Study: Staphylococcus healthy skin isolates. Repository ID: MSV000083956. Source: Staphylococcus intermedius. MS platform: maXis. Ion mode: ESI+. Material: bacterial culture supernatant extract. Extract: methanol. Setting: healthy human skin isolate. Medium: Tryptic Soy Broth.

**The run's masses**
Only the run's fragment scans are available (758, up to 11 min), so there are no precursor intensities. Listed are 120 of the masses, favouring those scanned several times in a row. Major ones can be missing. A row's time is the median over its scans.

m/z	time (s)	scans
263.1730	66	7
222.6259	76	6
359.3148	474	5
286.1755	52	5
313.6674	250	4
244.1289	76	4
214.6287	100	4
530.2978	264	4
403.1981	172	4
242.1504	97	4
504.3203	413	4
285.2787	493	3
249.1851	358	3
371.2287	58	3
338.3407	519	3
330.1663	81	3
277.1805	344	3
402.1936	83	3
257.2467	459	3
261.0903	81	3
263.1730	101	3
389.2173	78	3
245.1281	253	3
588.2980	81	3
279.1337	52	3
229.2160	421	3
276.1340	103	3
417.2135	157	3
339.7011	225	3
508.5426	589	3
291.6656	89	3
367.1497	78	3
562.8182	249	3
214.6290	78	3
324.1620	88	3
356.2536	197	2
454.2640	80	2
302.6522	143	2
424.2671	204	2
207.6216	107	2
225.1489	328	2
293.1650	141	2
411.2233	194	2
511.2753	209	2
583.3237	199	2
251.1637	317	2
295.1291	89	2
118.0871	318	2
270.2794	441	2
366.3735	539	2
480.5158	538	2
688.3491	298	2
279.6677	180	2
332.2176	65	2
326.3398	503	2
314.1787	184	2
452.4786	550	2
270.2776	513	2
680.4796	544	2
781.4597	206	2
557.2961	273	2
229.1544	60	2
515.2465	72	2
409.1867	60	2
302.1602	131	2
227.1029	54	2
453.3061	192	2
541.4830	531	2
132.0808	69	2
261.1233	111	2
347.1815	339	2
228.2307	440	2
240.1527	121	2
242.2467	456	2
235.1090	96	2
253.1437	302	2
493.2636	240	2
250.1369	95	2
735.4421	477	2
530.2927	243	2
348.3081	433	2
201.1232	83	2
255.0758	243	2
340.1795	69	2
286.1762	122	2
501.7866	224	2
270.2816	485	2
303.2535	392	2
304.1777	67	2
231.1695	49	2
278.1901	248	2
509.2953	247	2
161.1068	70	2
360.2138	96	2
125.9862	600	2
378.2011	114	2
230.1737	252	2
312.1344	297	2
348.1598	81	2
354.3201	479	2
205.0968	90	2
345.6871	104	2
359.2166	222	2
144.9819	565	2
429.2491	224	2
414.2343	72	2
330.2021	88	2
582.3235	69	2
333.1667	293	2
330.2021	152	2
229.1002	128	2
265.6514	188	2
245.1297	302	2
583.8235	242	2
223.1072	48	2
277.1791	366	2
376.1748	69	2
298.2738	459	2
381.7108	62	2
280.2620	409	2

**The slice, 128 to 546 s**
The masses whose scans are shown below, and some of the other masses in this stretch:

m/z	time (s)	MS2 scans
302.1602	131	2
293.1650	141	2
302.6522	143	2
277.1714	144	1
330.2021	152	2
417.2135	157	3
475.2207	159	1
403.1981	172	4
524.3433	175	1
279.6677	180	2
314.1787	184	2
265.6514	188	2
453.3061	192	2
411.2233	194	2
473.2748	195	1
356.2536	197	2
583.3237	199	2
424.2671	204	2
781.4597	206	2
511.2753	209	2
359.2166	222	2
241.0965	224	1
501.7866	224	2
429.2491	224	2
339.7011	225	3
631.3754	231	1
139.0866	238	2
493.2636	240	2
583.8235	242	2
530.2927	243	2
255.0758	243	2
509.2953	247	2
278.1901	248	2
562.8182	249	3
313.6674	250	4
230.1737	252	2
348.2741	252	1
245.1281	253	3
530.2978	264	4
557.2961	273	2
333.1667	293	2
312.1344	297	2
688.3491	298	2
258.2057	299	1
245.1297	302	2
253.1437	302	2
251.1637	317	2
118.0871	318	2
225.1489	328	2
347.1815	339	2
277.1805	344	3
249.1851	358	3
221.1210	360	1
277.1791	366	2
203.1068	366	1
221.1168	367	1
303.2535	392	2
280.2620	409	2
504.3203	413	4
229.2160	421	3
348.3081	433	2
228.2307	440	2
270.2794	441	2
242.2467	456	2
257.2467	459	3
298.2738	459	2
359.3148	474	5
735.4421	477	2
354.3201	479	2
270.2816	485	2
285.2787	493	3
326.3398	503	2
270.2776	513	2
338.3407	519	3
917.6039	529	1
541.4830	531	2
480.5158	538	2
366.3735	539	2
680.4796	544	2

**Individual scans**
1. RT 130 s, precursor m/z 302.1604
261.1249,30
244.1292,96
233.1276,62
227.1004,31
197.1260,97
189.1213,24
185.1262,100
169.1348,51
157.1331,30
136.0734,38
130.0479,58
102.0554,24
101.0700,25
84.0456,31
By mass alone: 102.0554 C4H8NO2+, 101.0700 C4H9N2O+, 84.0456 C4H6NO+. Commonly read as 84.0456 (glutamate or glutamine fragment), though other structures fit. Ranked ion formulas (unconfirmed): C15H20N5O2+, score 0.15.

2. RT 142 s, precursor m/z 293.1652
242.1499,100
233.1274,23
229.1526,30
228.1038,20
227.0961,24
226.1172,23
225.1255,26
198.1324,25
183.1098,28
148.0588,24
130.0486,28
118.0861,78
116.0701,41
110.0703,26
By mass alone: 118.0861 C5H12NO2+, 116.0701 C5H10NO2+.

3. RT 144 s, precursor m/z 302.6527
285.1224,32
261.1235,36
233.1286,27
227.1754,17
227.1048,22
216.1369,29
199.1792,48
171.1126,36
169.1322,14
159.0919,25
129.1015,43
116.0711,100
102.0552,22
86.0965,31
By mass alone: 102.0552 C4H8NO2+, 86.0965 C5H12N+. Commonly read as 86.0965 (leucine or isoleucine immonium), though other structures fit.

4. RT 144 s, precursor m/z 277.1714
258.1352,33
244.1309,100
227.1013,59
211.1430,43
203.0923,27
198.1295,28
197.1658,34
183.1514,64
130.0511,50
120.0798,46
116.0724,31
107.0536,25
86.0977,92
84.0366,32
By mass alone: 116.0724 C5H10NO2+, 86.0977 C5H12N+. Commonly read as 86.0977 (leucine or isoleucine immonium), though other structures fit.

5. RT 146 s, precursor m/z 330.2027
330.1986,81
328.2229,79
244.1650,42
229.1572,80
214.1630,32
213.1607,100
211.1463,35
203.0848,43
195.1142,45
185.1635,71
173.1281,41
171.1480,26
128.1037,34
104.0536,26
Tentative composition C15H28N3O5+. A better scan would help confirm this.
Annotated peaks: 171.1480 = C9H19N2O+; 173.1281 = C8H17N2O2+; 185.1635 = C10H21N2O+; 195.1142 = C10H15N2O2+; 211.1463 = C11H19N2O2+; 213.1607 = C11H21N2O2+; 244.1650 = C11H22N3O3+; 330.1986 = precursor

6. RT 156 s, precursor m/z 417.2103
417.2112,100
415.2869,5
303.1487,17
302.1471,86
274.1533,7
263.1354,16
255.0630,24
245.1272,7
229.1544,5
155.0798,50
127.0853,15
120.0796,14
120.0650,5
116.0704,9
Likely formula C21H28N4O5 ([M+H]+, ion C21H29N4O5+).
Chance of each structure for C21H28N4O5 [M+H]+: NCC(=O)N1CCCC1C(=O)NC(Cc1ccccc1)C(=O)N1CCCC1C(=O)O (in silico), p=16%; something else, p=84%
Annotated peaks: 116.0704 = C5H10NO2+; 120.0650 = C4H10NO3+; 120.0796 = C8H10N+; 127.0853 = C6H11N2O+; 155.0798 = C7H11N2O2+; 229.1544 = C11H21N2O3+; 245.1272 = C14H17N2O2+; 255.0630 = C15H11O4+; 263.1354 = C9H19N4O5+; 274.1533 = C15H20N3O2+; 302.1471 = C16H20N3O3+; 417.2112 = precursor

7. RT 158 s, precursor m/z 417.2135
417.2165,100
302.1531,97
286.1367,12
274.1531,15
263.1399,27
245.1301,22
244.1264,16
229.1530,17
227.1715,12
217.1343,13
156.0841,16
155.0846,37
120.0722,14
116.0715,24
Likely formula C21H28N4O5 ([M+H]+, ion C21H29N4O5+). A better scan would help confirm this.
Annotated peaks: 116.0715 = C5H10NO2+; 155.0846 = C12H11+; 217.1343 = C13H17N2O+; 229.1530 = C11H21N2O3+; 244.1264 = C10H18N3O4+; 274.1531 = C15H20N3O2+; 417.2165 = precursor

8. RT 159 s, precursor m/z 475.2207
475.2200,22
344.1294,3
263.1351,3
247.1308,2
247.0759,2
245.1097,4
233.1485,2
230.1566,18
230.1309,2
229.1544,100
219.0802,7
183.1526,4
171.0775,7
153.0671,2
Likely formula C20H34N4O7S ([M+H]+, ion C20H35N4O7S+).
Chance of each structure for C20H34N4O7S [M+H]+: CCC(C)C(NC(=O)C1CCCN1C(=O)C(CCSC)NC(=O)C(N)CC(=O)O)C(=O)O (in silico), p=12%; CSCCC(NC(=O)C(N)CC(=O)O)C(=O)N1CCCC1C(=O)NC(CC(C)C)C(=O)O (in silico), p=4%; something else, p=84%
Annotated peaks: 171.0775 = C7H11N2O3+; 229.1544 = C11H21N2O3+; 475.2200 = precursor

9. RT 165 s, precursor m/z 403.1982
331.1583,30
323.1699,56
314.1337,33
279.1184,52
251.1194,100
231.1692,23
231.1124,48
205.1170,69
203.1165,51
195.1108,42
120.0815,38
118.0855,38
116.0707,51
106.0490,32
By mass alone: 118.0855 C5H12NO2+, 116.0707 C5H10NO2+, 106.0490 C3H8NO3+. Ranked ion formulas (unconfirmed): C20H27N4O5+, score 0.08.

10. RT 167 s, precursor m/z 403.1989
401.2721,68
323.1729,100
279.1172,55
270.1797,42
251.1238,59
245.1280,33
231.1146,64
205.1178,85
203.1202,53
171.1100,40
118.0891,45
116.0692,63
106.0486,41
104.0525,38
By mass alone: 116.0692 C5H10NO2+, 106.0486 C3H8NO3+.

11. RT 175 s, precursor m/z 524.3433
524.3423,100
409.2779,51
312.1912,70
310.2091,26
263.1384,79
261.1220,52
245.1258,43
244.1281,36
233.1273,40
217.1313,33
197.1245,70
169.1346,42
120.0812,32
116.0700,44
Likely formula C26H45N5O6 ([M+H]+, ion C26H46N5O6+).
Annotated peaks: 116.0700 = C5H10NO2+; 120.0812 = C8H10N+; 169.1346 = C9H17N2O+; 197.1245 = C5H17N4O4+; 233.1273 = C13H17N2O2+; 244.1281 = C10H18N3O4+; 263.1384 = C14H19N2O3+; 312.1912 = C15H26N3O4+; 409.2779 = C21H37N4O4+; 524.3423 = precursor

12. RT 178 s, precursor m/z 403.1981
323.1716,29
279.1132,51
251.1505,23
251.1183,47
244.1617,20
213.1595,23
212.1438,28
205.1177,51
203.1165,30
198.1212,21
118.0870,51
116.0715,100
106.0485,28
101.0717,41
By mass alone: 118.0870 C5H12NO2+, 116.0715 C5H10NO2+, 106.0485 C3H8NO3+, 101.0717 C4H9N2O+.

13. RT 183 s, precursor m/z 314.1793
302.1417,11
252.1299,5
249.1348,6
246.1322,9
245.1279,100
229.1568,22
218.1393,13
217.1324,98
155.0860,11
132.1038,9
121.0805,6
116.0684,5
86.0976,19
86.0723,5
By mass alone: 86.0976 C5H12N+. Commonly read as 86.0976 (leucine or isoleucine immonium), though other structures fit. Ranked ion formulas (unconfirmed): C12H28NO8+, score 0.26.

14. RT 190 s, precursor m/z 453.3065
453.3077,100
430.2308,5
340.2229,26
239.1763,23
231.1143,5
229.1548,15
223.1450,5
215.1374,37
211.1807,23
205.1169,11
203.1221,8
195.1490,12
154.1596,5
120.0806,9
Tentative composition C23H41N4O5+.
Annotated peaks: 120.0806 = C8H10N+; 154.1596 = C10H20N+; 195.1490 = C11H19N2O+; 205.1169 = C8H17N2O4+; 211.1807 = C12H23N2O+; 215.1374 = C10H19N2O3+; 223.1450 = C12H19N2O2+; 229.1548 = C11H21N2O3+; 453.3077 = precursor

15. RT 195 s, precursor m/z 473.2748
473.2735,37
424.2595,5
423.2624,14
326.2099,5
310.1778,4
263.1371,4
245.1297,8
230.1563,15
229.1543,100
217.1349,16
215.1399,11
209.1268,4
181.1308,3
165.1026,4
Likely formula C25H36N4O5 ([M+H]+, ion C25H37N4O5+).
Chance of each structure for C25H36N4O5 [M+H]+: CCC(C)C(NC(=O)C1CCCN1C(=O)C(Cc1ccccc1)NC(=O)C1CCCN1)C(=O)O (in silico), p=6%; CC(C)CC(NC(=O)C1CCCN1C(=O)C(Cc1ccccc1)NC(=O)C1CCCN1)C(=O)O (in silico), p=3%; CCC(C)C(NC(=O)C1CCCN1C(=O)C1CCCN1C(=O)C(N)Cc1ccccc1)C(=O)O (in silico), p=3%; something else, p=88%
Annotated peaks: 215.1399 = C10H19N2O3+; 217.1349 = C13H17N2O+; 229.1543 = C11H21N2O3+; 423.2624 = C21H35N4O5+; 473.2735 = precursor

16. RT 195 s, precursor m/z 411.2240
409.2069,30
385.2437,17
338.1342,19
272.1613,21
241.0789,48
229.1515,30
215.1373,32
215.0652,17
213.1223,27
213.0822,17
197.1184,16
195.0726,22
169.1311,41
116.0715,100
By mass alone: 116.0715 C5H10NO2+.

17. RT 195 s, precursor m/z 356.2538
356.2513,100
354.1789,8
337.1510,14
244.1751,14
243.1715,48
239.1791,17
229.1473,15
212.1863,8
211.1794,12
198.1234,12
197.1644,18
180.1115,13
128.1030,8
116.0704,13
Likely formula C18H33N3O4 ([M+H]+, ion C18H34N3O4+). A better scan would help confirm this.
Annotated peaks: 116.0704 = C5H10NO2+; 180.1115 = C9H14N3O+; 197.1644 = C11H21N2O+; 198.1234 = C9H16N3O2+; 211.1794 = C12H23N2O+; 356.2513 = precursor

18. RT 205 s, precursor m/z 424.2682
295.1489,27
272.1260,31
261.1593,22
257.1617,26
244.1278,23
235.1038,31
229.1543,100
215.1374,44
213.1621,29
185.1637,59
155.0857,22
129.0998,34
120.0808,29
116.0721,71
By mass alone: 116.0721 C5H10NO2+.

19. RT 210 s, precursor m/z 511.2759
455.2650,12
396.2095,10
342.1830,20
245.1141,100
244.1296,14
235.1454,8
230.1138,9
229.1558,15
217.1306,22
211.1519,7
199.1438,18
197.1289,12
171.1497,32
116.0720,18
By mass alone: 116.0720 C5H10NO2+.

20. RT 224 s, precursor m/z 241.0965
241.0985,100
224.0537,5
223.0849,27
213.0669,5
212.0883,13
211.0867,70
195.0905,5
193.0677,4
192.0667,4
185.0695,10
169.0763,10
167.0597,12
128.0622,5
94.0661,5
Likely formula C14H12N2O2 ([M+H]+, ion C14H13N2O2+).
Chance of each structure for C14H12N2O2 [M+H]+: 3-hydroxy-1-(9H-pyrido[3,4-b]indol-1-yl)propan-1-one, O=C(CCO)c1nccc2c1[nH]c1ccccc12 (in silico), p=21%; something else, p=79%
Annotated peaks: 94.0661 = C6H8N+; 167.0597 = C11H7N2+; 169.0763 = C11H9N2+; 185.0695 = C11H9N2O+; 195.0905 = C13H11N2+; 211.0867 = C13H11N2O+; 213.0669 = C12H9N2O2+; 223.0849 = C14H11N2O+; 241.0985 = precursor

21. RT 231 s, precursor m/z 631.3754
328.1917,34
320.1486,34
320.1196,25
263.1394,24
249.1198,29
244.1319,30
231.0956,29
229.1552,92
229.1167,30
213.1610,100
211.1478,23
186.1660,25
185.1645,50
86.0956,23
By mass alone: 86.0956 C5H12N+. Commonly read as 86.0956 (leucine or isoleucine immonium), though other structures fit.

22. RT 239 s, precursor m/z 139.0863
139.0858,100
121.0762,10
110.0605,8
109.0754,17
Likely formula C7H10N2O ([M+H]+, ion C7H11N2O+).
Chance of each structure for C7H10N2O [M+H]+: [(6-methyl-2-pyridinyl)amino]methanol, Cc1cccc(NCO)n1, p=14%; [(2-methyl-3-pyridinyl)amino]methanol, Cc1ncccc1NCO, p=3%; something else, p=83%
Annotated peaks: 109.0754 = C6H9N2+; 110.0605 = C6H8NO+; 121.0762 = C7H9N2+; 139.0858 = precursor

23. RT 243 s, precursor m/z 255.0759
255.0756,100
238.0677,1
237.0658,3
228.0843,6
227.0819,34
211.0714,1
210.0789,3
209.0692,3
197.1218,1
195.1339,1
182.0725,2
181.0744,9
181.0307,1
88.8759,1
Likely formula C14H10N2O3 ([M+H]+, ion C14H11N2O3+).
Chance of each structure for C14H10N2O3 [M+H]+: 9H-Pyrido(3,4-b)indole-3-carboxylic acid, 1-acetyl-, CC(=O)c1nc(C(=O)O)cc2c1[nH]c1ccccc12, p=15%; O=C(O)c1cc2c([nH]c3ccccc32)c(C=CO)n1 (in silico), p=10%; something else, p=75%
Annotated peaks: 181.0744 = C12H9N2+; 209.0692 = C13H9N2O+; 227.0819 = C13H11N2O2+; 237.0658 = C14H9N2O2+; 255.0756 = precursor

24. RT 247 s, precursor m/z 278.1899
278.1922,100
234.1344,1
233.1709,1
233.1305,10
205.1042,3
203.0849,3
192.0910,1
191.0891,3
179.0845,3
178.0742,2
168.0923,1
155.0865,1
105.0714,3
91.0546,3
The ion is C20H24N+.
Annotated peaks: 91.0546 = C7H7+; 105.0714 = C8H9+; 155.0865 = C12H11+; 179.0845 = C14H11+; 233.1305 = C18H17+; 278.1922 = precursor

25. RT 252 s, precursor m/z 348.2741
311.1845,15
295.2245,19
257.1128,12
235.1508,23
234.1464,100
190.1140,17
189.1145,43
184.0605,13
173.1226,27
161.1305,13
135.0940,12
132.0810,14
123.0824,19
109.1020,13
By mass alone: 109.1020 C8H13+. Ranked ion formulas (unconfirmed): C18H38NO5+, score 0.28.

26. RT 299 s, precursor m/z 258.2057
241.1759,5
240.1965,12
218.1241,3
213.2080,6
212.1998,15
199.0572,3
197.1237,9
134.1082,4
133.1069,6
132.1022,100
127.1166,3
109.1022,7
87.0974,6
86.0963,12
Likely formula C14H27NO3 ([M+H]+, ion C14H28NO3+).
Chance of each structure for C14H27NO3 [M+H]+: Leu-C8:0, CCCCCCCC(=O)NC(CC(C)C)C(=O)O, p=14%; 3-methyl-2-(octanoylamino)pentanoic acid, CCCCCCCC(=O)NC(C(=O)O)C(C)CC (in silico), p=6%; something else, p=80%
Annotated peaks: 86.0963 = C5H12N+; 109.1022 = C8H13+; 132.1022 = C6H14NO2+; 212.1998 = C13H26NO+; 240.1965 = C14H26NO2+

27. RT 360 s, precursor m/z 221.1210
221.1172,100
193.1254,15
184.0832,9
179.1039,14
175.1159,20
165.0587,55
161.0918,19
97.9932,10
Mass differences fit CO to 193.1254, CH2O2 to 175.1159, C4H8 to 165.0587.

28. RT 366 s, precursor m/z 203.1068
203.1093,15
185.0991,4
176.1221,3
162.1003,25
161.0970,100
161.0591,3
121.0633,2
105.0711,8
The ion is C13H15O2+.
Annotated peaks: 105.0711 = C8H9+; 161.0970 = C11H13O+

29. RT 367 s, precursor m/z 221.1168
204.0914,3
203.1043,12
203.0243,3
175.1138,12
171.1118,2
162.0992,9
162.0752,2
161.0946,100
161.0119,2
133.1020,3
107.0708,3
The ion is C13H17O3+.
Annotated peaks: 161.0946 = C11H13O+; 203.1043 = C13H15O2+

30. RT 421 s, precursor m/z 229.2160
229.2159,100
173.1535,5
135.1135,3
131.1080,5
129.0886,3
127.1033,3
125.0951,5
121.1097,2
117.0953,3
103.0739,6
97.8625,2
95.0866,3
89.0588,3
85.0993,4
Likely formula C14H28O2 ([M+H]+, ion C14H29O2+). Class: Fatty Acyls.
Chance of each structure for C14H28O2 [M+H]+: Dodecyl acetate, CCCCCCCCCCCCOC(C)=O, p=21%; Ethyl dodecanoate, CCCCCCCCCCCC(=O)OCC, p=13%; Methyl tridecanoate, CCCCCCCCCCCCC(=O)OC, p=10%; something else, p=56%
Annotated peaks: 85.0993 = C6H13+; 95.0866 = C7H11+; 103.0739 = C5H11O2+; 125.0951 = C8H13O+; 131.1080 = C7H15O2+; 173.1535 = C10H21O2+; 229.2159 = precursor

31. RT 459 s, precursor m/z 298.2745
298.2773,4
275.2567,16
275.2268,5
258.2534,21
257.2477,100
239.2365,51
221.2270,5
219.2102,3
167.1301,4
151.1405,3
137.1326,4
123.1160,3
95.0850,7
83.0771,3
The ion is C18H36NO2+.
Annotated peaks: 95.0850 = C7H11+; 221.2270 = C16H29+; 239.2365 = C16H31O+; 257.2477 = C16H33O2+

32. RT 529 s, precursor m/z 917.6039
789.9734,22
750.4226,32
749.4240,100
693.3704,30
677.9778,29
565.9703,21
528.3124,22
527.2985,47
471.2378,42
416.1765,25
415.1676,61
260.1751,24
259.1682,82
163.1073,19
[M+H]+ of C56H84O10; best candidate, uncertain: CC(C)(C)c1cc(CCC(=O)OCC(CO)(COC(=O)CCc2cc(C(C)(C)C)c(O)c(C(C)(C)C)c2)COC(=O)CCc2cc(C(C)(C)C)c(O)c(C(C)(C)C)c2)cc(C(C)(C)C)c1O. A better scan would help confirm this.
Chance of each structure for C56H84O10 [M+H]+: CC(C)(C)c1cc(CCC(=O)OCC(CO)(COC(=O)CCc2cc(C(C)(C)C)c(O)c(C(C)(C)C)c2)COC(=O)CCc2cc(C(C)(C)C)c(O)c(C(C)(C)C)c2)cc(C(C)(C)C)c1O, p=64%; something else, p=36%
Annotated peaks: 259.1682 = C17H23O2+; 415.1676 = C30H23O2+; 471.2378 = C27H35O7+; 527.2985 = C31H43O7+; 693.3704 = C40H53O10+; 749.4240 = C44H61O10+

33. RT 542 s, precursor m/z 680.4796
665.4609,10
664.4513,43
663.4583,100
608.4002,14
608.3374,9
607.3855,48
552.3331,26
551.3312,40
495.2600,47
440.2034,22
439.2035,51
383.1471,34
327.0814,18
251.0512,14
The ion is C42H67NO4P+. Class: Organic phosphoric acids and derivatives.
Annotated peaks: 439.2035 = C26H32O4P+; 495.2600 = C30H40O4P+; 551.3312 = C34H48O4P+; 607.3855 = C38H56O4P+; 663.4583 = C42H64O4P+; 664.4513 = C41H63NO4P+

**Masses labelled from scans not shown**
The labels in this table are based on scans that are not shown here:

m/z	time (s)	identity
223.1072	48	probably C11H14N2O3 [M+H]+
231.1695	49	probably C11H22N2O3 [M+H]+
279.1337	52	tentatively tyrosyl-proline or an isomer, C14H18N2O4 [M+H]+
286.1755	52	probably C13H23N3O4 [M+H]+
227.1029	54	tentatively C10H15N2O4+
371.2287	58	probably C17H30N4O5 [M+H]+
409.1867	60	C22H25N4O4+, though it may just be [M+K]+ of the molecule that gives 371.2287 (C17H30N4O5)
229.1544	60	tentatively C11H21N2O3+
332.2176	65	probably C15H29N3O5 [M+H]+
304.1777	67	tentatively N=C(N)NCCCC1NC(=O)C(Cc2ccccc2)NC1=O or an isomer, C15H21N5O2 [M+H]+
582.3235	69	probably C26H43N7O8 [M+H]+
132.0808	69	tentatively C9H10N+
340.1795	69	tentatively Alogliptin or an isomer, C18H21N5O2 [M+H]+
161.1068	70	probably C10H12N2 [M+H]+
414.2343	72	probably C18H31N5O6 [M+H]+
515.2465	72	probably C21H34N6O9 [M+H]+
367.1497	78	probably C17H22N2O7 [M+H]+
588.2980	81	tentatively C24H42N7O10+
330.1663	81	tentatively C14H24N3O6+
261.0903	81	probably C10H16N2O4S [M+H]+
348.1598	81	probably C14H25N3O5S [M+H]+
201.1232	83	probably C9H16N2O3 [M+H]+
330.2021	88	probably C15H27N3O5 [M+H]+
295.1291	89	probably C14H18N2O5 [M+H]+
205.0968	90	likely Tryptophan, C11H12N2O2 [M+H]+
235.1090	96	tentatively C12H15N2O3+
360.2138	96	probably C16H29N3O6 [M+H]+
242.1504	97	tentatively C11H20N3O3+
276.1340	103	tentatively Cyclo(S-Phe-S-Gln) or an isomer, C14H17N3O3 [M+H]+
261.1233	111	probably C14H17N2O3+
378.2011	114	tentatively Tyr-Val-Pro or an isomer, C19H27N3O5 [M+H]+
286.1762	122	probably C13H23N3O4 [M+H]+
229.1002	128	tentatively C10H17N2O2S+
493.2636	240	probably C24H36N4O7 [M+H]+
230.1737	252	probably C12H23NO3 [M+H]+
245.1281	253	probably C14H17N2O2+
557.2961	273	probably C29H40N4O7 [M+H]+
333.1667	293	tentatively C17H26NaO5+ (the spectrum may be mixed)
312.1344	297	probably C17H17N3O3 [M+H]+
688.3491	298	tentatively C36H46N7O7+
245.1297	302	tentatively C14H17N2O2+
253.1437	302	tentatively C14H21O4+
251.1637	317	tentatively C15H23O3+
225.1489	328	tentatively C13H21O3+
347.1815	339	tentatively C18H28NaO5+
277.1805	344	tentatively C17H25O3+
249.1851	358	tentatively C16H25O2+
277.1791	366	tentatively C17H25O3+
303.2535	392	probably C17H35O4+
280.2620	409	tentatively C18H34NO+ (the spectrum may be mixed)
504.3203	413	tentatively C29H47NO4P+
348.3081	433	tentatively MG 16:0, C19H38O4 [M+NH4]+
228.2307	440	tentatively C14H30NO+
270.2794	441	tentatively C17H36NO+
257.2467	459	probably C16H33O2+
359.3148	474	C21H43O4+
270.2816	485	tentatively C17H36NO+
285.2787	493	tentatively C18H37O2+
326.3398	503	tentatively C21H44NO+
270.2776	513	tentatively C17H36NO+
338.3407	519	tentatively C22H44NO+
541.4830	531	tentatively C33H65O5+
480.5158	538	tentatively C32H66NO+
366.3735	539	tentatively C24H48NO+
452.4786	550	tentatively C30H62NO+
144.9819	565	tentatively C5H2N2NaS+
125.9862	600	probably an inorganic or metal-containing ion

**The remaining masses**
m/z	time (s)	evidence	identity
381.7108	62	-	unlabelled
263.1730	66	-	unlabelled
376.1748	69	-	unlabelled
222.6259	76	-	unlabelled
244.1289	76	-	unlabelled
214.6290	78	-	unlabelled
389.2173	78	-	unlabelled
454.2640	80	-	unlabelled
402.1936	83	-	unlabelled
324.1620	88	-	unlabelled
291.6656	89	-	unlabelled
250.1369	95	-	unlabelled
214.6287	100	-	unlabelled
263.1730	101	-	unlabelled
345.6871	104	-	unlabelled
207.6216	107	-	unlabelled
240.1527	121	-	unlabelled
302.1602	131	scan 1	unlabelled
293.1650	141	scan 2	unlabelled
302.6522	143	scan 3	unlabelled
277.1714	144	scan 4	unlabelled
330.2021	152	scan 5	tentatively C15H28N3O5+
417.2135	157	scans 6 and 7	probably C21H28N4O5 [M+H]+
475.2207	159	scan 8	probably C20H34N4O7S [M+H]+
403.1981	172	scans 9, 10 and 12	unlabelled
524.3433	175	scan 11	probably C26H45N5O6 [M+H]+
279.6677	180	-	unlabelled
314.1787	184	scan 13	unlabelled
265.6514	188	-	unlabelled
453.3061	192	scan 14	tentatively C23H41N4O5+
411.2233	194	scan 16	unlabelled
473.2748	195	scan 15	probably C25H36N4O5 [M+H]+
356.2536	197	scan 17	probably C18H33N3O4 [M+H]+
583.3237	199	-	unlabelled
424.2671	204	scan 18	unlabelled
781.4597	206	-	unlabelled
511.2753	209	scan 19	unlabelled
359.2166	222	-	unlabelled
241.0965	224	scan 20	probably C14H12N2O2 [M+H]+
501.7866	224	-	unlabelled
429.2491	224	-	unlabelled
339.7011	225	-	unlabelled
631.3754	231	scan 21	unlabelled
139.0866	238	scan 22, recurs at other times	probably C7H10N2O [M+H]+ (perhaps background, or a peak's tail)
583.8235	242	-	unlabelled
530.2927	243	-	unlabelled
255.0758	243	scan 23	probably C14H10N2O3 [M+H]+
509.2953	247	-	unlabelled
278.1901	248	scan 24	C20H24N+
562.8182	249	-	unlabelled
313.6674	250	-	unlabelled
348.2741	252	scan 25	unlabelled
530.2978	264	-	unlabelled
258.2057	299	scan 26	probably C14H27NO3 [M+H]+
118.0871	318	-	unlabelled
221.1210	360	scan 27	unlabelled
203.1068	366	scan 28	C13H15O2+
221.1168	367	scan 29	C13H17O3+
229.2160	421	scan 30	probably C14H28O2 [M+H]+
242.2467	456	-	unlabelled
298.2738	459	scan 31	C18H36NO2+
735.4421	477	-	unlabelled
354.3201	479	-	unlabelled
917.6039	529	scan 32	tentatively CC(C)(C)c1cc(CCC(=O)OCC(CO)(COC(=O)CCc2cc(C(C)(C)C)c(O)c(C(C)(C)C)c2)COC(=O)CCc2cc(C(C)(C)C)c(O)c(C(C)(C)C)c2)cc(C(C)(C)C)c1O, C56H84O10 [M+H]+, usually a lab contaminant
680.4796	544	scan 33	C42H67NO4P+
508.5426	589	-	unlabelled